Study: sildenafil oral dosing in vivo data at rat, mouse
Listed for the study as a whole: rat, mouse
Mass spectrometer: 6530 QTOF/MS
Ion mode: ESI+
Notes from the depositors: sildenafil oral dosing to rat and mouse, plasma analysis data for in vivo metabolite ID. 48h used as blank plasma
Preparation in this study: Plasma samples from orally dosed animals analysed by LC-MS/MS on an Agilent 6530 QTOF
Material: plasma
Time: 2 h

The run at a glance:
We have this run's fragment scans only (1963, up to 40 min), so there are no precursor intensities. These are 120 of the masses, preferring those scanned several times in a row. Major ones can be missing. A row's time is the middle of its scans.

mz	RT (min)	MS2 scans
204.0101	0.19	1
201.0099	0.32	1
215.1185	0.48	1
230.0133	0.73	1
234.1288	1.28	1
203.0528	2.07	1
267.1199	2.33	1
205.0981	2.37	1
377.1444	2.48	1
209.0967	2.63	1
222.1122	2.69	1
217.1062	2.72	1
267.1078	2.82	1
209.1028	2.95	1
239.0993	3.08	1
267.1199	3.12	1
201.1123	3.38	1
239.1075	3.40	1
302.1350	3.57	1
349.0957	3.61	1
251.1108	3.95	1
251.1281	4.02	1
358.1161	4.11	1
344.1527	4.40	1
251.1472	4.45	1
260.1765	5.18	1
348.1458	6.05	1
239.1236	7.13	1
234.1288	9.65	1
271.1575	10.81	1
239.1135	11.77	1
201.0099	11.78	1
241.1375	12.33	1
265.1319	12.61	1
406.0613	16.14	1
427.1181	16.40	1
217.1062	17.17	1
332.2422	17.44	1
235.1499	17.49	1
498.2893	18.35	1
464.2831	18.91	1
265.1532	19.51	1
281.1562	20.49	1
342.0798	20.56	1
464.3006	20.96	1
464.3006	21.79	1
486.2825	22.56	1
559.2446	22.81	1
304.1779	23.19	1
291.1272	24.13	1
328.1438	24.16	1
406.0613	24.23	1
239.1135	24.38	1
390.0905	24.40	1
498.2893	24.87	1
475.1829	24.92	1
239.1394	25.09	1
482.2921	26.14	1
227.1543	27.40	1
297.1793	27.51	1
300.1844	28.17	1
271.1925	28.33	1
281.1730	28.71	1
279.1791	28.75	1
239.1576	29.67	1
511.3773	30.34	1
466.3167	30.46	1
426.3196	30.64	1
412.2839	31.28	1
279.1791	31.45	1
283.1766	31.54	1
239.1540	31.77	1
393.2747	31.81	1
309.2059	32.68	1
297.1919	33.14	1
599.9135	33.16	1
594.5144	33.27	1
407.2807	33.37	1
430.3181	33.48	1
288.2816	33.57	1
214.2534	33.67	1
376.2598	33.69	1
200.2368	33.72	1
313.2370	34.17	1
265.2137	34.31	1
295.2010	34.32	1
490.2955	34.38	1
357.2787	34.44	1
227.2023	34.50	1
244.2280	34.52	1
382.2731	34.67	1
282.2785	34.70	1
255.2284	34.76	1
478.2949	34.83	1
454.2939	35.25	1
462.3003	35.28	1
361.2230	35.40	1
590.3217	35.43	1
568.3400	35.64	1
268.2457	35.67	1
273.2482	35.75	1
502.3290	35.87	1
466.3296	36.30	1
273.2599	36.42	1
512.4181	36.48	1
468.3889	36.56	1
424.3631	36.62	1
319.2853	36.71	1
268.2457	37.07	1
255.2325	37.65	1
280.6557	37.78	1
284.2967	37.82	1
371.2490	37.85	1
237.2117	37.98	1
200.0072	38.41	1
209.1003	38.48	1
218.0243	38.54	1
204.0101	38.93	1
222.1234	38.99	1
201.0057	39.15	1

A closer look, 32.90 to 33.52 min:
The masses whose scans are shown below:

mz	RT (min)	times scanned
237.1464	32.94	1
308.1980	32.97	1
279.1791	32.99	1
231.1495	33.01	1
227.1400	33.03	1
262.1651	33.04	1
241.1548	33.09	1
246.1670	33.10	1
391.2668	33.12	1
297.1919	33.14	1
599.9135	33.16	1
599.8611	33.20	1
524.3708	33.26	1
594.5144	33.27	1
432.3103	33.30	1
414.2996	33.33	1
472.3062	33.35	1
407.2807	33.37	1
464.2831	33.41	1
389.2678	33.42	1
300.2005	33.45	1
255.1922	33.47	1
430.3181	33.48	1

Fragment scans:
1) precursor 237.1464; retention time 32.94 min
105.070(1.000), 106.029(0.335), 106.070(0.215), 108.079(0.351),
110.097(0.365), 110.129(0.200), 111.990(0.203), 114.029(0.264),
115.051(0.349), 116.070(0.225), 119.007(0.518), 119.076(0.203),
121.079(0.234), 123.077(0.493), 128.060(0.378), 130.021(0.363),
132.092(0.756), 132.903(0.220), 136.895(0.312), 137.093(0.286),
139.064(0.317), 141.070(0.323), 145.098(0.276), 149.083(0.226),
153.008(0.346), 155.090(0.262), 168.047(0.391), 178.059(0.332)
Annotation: Fragments with one fitting formula: 105.070 C8H9+.

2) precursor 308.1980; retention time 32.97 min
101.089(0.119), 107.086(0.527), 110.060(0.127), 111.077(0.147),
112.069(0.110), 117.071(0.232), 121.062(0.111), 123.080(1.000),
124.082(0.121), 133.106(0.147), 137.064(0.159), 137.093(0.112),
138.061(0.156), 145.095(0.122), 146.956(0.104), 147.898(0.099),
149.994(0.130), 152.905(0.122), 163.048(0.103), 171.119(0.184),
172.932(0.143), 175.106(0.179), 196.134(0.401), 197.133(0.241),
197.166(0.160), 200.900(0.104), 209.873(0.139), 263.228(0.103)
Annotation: Ion formula probably C16H26N3O3+. Confidence 0.69.
Fragment ions: m/z 107.086 C8H11+; m/z 110.060 C6H8NO+; m/z 121.062 C6H7N3+•; m/z 137.093 C4H13N2O3+; m/z 196.134 C11H18NO2+; m/z 197.133 C15H17+; m/z 197.166 C11H21N2O+

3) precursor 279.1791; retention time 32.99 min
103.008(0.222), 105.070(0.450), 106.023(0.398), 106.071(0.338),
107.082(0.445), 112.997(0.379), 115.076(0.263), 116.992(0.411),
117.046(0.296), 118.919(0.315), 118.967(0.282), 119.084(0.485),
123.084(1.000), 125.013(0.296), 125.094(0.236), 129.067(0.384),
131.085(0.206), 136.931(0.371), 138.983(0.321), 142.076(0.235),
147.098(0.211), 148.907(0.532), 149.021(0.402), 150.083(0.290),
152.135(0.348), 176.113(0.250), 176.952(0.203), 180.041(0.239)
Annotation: Fragments with one fitting formula: 131.085 C10H11+, 105.070 C8H9+.

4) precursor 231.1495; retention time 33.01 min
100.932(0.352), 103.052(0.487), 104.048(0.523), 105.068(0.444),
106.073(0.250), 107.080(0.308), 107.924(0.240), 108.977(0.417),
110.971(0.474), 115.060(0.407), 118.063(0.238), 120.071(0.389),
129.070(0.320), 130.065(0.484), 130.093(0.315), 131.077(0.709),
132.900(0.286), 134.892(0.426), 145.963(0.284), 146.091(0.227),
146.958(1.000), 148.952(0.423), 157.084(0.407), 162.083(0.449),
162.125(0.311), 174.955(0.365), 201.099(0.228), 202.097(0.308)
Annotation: Fragments with one fitting formula: 130.065 C9H8N+, 129.070 C10H9+. Possible markers: 130.065 (indole methylene).

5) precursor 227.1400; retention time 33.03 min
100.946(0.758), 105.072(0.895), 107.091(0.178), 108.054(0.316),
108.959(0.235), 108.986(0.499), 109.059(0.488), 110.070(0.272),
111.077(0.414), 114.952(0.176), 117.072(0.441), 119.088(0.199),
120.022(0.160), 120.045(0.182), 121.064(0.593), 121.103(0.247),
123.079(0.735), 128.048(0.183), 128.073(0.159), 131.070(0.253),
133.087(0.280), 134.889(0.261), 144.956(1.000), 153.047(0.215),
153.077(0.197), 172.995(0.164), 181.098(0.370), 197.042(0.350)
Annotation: Precursor loses C2H6O to 181.098. Fragments with one fitting formula: 133.087 C6H13O3+. Possible markers: 133.087 (polyethylene glycol unit).

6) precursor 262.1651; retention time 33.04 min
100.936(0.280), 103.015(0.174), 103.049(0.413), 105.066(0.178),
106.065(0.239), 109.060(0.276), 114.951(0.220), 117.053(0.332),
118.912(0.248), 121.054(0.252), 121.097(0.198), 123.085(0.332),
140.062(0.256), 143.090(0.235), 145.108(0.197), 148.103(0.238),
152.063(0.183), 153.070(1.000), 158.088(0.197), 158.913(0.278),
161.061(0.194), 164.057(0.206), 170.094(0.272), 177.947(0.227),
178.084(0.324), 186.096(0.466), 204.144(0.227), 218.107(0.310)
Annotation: Not annotated.

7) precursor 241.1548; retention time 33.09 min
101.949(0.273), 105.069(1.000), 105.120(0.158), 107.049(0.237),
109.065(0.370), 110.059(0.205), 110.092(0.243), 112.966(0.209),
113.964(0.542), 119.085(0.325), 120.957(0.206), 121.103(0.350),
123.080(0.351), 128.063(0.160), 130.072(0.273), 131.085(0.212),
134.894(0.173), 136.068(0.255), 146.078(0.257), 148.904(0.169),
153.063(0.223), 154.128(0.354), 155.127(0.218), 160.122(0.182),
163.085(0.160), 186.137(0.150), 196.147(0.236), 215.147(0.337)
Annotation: Ion formula probably C12H21N2O3+. Much of the strong signal is not assigned to this ion.

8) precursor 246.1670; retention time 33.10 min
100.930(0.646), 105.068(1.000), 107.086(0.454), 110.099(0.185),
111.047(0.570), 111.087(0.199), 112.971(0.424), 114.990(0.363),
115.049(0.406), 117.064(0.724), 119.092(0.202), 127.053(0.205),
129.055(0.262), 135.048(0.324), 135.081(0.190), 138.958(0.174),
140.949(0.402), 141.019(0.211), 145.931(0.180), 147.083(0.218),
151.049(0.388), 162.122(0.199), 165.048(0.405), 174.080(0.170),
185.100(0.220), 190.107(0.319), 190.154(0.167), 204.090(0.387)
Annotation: Unknown.

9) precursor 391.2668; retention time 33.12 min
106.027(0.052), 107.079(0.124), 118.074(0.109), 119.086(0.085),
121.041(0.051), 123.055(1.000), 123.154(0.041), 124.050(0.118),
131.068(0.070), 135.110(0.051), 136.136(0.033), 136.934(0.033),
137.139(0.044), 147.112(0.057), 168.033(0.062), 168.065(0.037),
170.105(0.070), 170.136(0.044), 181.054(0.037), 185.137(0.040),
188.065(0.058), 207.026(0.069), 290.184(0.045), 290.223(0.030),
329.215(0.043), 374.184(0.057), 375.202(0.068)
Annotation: Fragments with one fitting formula: 124.050 C5H6N3O+, 119.086 C9H11+.

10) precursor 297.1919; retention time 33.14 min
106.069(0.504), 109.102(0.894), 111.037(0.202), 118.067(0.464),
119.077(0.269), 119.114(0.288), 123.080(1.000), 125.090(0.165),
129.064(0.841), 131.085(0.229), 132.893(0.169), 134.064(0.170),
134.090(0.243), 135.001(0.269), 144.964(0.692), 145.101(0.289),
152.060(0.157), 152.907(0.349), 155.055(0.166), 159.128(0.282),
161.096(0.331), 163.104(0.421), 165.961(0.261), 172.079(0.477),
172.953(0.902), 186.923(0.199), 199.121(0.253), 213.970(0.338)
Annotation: Fragments with one fitting formula: 145.101 C11H13+, 131.085 C10H11+.

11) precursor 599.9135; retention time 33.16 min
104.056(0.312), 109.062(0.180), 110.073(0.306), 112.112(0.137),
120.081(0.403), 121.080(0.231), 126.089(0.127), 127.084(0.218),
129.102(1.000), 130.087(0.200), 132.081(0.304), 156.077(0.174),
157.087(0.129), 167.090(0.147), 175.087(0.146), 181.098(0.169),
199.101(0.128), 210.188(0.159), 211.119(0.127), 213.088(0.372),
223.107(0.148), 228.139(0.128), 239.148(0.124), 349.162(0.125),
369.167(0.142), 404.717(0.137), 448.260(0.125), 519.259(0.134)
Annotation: Fragments with one fitting formula: 157.087 C8H13O3+, 132.081 C9H10N+, 130.087 C6H12NO2+, 120.081 C8H10N+, 112.112 C7H14N+. Possible markers: 120.081 (phenylalanine immonium).

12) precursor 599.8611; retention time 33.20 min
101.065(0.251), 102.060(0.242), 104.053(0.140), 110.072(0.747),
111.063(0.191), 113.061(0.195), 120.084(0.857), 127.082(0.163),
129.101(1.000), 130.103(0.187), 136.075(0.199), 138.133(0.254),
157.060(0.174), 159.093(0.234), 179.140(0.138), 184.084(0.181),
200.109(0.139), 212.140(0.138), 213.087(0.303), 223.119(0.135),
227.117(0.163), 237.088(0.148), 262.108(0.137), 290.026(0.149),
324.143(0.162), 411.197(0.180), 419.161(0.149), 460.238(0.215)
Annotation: Fragments with one fitting formula: 113.061 C6H9O2+.

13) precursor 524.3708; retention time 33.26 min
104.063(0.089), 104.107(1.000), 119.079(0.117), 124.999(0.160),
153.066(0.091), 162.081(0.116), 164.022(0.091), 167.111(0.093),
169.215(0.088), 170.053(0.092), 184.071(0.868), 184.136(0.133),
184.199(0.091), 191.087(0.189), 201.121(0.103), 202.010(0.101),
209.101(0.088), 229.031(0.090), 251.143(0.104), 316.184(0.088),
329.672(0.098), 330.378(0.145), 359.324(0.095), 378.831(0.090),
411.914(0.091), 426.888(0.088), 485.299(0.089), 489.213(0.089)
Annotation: Composition C26H55NO7P+; not identified further. Confidence 0.99. Class: Glycerophospholipids.
Fragment ions: m/z 104.107 C5H14NO+; m/z 124.999 C2H6O4P+; m/z 191.087 C15H11+; m/z 202.010 C3H9NO7P+; m/z 251.143 C18H19O+

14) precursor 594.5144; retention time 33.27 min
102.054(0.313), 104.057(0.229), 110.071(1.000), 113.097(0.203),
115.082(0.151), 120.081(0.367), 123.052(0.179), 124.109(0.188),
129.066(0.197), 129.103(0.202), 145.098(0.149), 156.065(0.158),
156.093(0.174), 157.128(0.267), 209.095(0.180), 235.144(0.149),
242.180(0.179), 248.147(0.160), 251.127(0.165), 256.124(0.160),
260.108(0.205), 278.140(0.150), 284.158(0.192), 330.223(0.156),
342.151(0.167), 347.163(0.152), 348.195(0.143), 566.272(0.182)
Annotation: Fragments with one fitting formula: 129.103 C6H13N2O+, 129.066 C5H9N2O2+, 120.081 C8H10N+, 113.097 C7H13O+, 110.071 C5H8N3+, 102.054 C4H8NO2+. Possible markers: 120.081 (phenylalanine immonium), 110.071 (histidine immonium).

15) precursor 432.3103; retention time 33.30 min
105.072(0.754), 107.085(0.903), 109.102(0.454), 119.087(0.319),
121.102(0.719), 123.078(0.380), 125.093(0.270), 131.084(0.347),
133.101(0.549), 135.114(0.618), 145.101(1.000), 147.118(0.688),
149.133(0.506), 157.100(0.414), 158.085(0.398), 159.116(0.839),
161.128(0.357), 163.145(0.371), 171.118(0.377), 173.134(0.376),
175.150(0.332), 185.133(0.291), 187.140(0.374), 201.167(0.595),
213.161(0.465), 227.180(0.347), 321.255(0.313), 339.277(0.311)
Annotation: [M+H-H2O]+ of C26H43NO5; a weak lead is Glycoursodeoxycholic acid, CC(CCC(=O)NCC(=O)O)C1CCC2C3C(O)CC4CC(O)CCC4(C)C3CCC12C or something close to it.

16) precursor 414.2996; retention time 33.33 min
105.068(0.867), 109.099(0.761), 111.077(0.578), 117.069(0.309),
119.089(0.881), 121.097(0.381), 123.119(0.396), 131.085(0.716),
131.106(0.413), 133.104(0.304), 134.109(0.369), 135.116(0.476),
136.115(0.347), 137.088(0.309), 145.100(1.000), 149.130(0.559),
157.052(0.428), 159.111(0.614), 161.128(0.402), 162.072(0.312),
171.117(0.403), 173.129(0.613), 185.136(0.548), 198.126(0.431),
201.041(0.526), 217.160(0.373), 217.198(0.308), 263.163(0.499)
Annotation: Ion formula probably C26H40NO3+. A better scan would help confirm this. Much of the strong signal is not assigned to this ion.

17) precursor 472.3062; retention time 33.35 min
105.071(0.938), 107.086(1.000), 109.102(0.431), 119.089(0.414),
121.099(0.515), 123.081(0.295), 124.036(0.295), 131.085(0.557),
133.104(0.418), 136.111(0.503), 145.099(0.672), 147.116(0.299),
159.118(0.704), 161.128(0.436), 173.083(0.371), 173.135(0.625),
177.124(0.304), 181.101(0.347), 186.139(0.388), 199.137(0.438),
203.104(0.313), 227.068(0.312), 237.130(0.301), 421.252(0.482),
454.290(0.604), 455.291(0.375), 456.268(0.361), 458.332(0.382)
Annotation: Ion formula probably C28H42NO5+. Much of the strong signal is not assigned to this ion.

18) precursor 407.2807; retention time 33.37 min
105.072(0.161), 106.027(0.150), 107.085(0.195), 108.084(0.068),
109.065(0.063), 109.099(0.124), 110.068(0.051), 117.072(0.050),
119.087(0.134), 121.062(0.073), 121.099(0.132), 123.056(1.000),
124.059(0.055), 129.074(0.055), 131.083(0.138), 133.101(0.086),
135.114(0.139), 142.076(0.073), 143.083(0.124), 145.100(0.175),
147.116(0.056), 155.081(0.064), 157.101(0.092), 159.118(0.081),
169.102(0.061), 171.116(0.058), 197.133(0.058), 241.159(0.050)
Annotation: Ion formula probably C24H39O5+. This ion alone may not settle the call. Much of the strong signal is not assigned to this ion.

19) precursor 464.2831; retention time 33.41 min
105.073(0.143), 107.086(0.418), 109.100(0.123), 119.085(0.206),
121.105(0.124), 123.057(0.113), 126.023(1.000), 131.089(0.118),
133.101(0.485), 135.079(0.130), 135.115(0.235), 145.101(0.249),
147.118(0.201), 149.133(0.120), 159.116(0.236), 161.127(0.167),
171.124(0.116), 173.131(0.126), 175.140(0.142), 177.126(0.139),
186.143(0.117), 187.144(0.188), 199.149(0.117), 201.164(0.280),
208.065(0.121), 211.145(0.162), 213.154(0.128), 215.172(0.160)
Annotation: [M+H-2H2O]+ of C26H45NO6S; a weak lead is Taurodeoxycholic acid, CC(CCC(=O)NCCS(=O)(=O)O)C1CCC2C3CCC4CC(O)CCC4(C)C3CC(O)C12C or something close to it. Confidence 0.54. Class: Steroids and steroid derivatives.
Fragment ions: m/z 105.073 C5H13S+; m/z 107.086 C8H11+; m/z 119.085 C9H11+; m/z 126.023 C2H8NO3S+; m/z 131.089 C7H15S+; m/z 133.101 C10H13+; m/z 135.079 C9H11O+; m/z 145.101 C11H13+; m/z 147.118 C11H15+; m/z 149.133 C11H17+; m/z 159.116 C12H15+; m/z 199.149 C15H19+; m/z 201.164 C15H21+; m/z 208.065 C7H14NO4S+

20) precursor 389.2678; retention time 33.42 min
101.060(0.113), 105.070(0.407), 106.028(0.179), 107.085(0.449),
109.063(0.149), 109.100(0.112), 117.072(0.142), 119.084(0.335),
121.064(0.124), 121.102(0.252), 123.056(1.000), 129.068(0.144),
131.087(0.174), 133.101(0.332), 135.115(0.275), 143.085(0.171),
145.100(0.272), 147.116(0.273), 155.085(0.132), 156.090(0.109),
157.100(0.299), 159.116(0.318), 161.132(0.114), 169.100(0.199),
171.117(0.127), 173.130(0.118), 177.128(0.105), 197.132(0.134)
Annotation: Ion formula probably C24H37O4+.

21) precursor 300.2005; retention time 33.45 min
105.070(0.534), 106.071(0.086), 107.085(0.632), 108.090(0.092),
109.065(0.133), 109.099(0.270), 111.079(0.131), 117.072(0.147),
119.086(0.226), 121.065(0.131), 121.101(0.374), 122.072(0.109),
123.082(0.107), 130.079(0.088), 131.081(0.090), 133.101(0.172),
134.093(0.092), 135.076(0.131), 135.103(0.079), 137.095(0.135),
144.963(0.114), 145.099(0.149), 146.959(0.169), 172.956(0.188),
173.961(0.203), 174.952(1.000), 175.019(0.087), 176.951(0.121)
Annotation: Fragments with one fitting formula: 131.081 C5H11N2O2+, 121.101 C9H13+, 109.065 C7H9O+.

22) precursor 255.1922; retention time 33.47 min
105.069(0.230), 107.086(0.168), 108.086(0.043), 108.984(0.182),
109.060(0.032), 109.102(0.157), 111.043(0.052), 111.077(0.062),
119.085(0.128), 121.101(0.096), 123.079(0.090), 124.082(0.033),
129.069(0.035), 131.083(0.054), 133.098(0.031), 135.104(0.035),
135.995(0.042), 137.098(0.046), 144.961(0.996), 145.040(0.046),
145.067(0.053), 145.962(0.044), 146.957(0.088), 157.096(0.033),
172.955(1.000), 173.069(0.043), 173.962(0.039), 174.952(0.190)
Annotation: Not annotated.

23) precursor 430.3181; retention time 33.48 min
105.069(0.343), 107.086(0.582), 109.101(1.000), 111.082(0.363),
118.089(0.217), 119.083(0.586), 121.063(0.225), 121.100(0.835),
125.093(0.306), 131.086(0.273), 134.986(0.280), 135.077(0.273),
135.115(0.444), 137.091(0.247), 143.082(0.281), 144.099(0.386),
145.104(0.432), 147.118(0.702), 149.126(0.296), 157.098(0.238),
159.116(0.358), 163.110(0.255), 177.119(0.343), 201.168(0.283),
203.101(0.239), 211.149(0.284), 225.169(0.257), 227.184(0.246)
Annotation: Ion formula probably C23H44NO6+. Much of the strong signal is not assigned to this ion.

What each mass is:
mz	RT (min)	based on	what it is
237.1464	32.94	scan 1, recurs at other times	no label (perhaps background, or a peak's tail)
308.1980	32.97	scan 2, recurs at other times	tentatively C16H26N3O3+ (perhaps background, or a peak's tail)
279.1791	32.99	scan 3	no label
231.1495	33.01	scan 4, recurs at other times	no label (perhaps background, or a peak's tail)
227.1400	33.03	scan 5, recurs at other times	no label (perhaps background, or a peak's tail)
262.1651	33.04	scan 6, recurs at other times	no label (perhaps background, or a peak's tail)
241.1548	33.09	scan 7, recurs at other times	tentatively C12H21N2O3+ (the spectrum may be mixed) (perhaps background, or a peak's tail)
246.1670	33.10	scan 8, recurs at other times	no label (perhaps background, or a peak's tail)
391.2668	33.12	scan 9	no label
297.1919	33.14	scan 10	no label
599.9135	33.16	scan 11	no label
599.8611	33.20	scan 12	no label
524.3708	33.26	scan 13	C26H55NO7P+
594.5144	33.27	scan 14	no label
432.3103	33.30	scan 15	tentatively Glycoursodeoxycholic acid or an isomer, C26H43NO5 [M+H-H2O]+
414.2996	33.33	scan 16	tentatively C26H40NO3+ (the spectrum may be mixed)
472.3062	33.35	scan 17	tentatively C28H42NO5+ (the spectrum may be mixed)
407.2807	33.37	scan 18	tentatively C24H39O5+ (the spectrum may be mixed)
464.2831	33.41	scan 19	tentatively Taurodeoxycholic acid or an isomer, C26H45NO6S [M+H-2H2O]+
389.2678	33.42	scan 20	tentatively C24H37O4+
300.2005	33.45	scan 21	no label
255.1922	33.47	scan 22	no label
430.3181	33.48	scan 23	tentatively C23H44NO6+ (the spectrum may be mixed)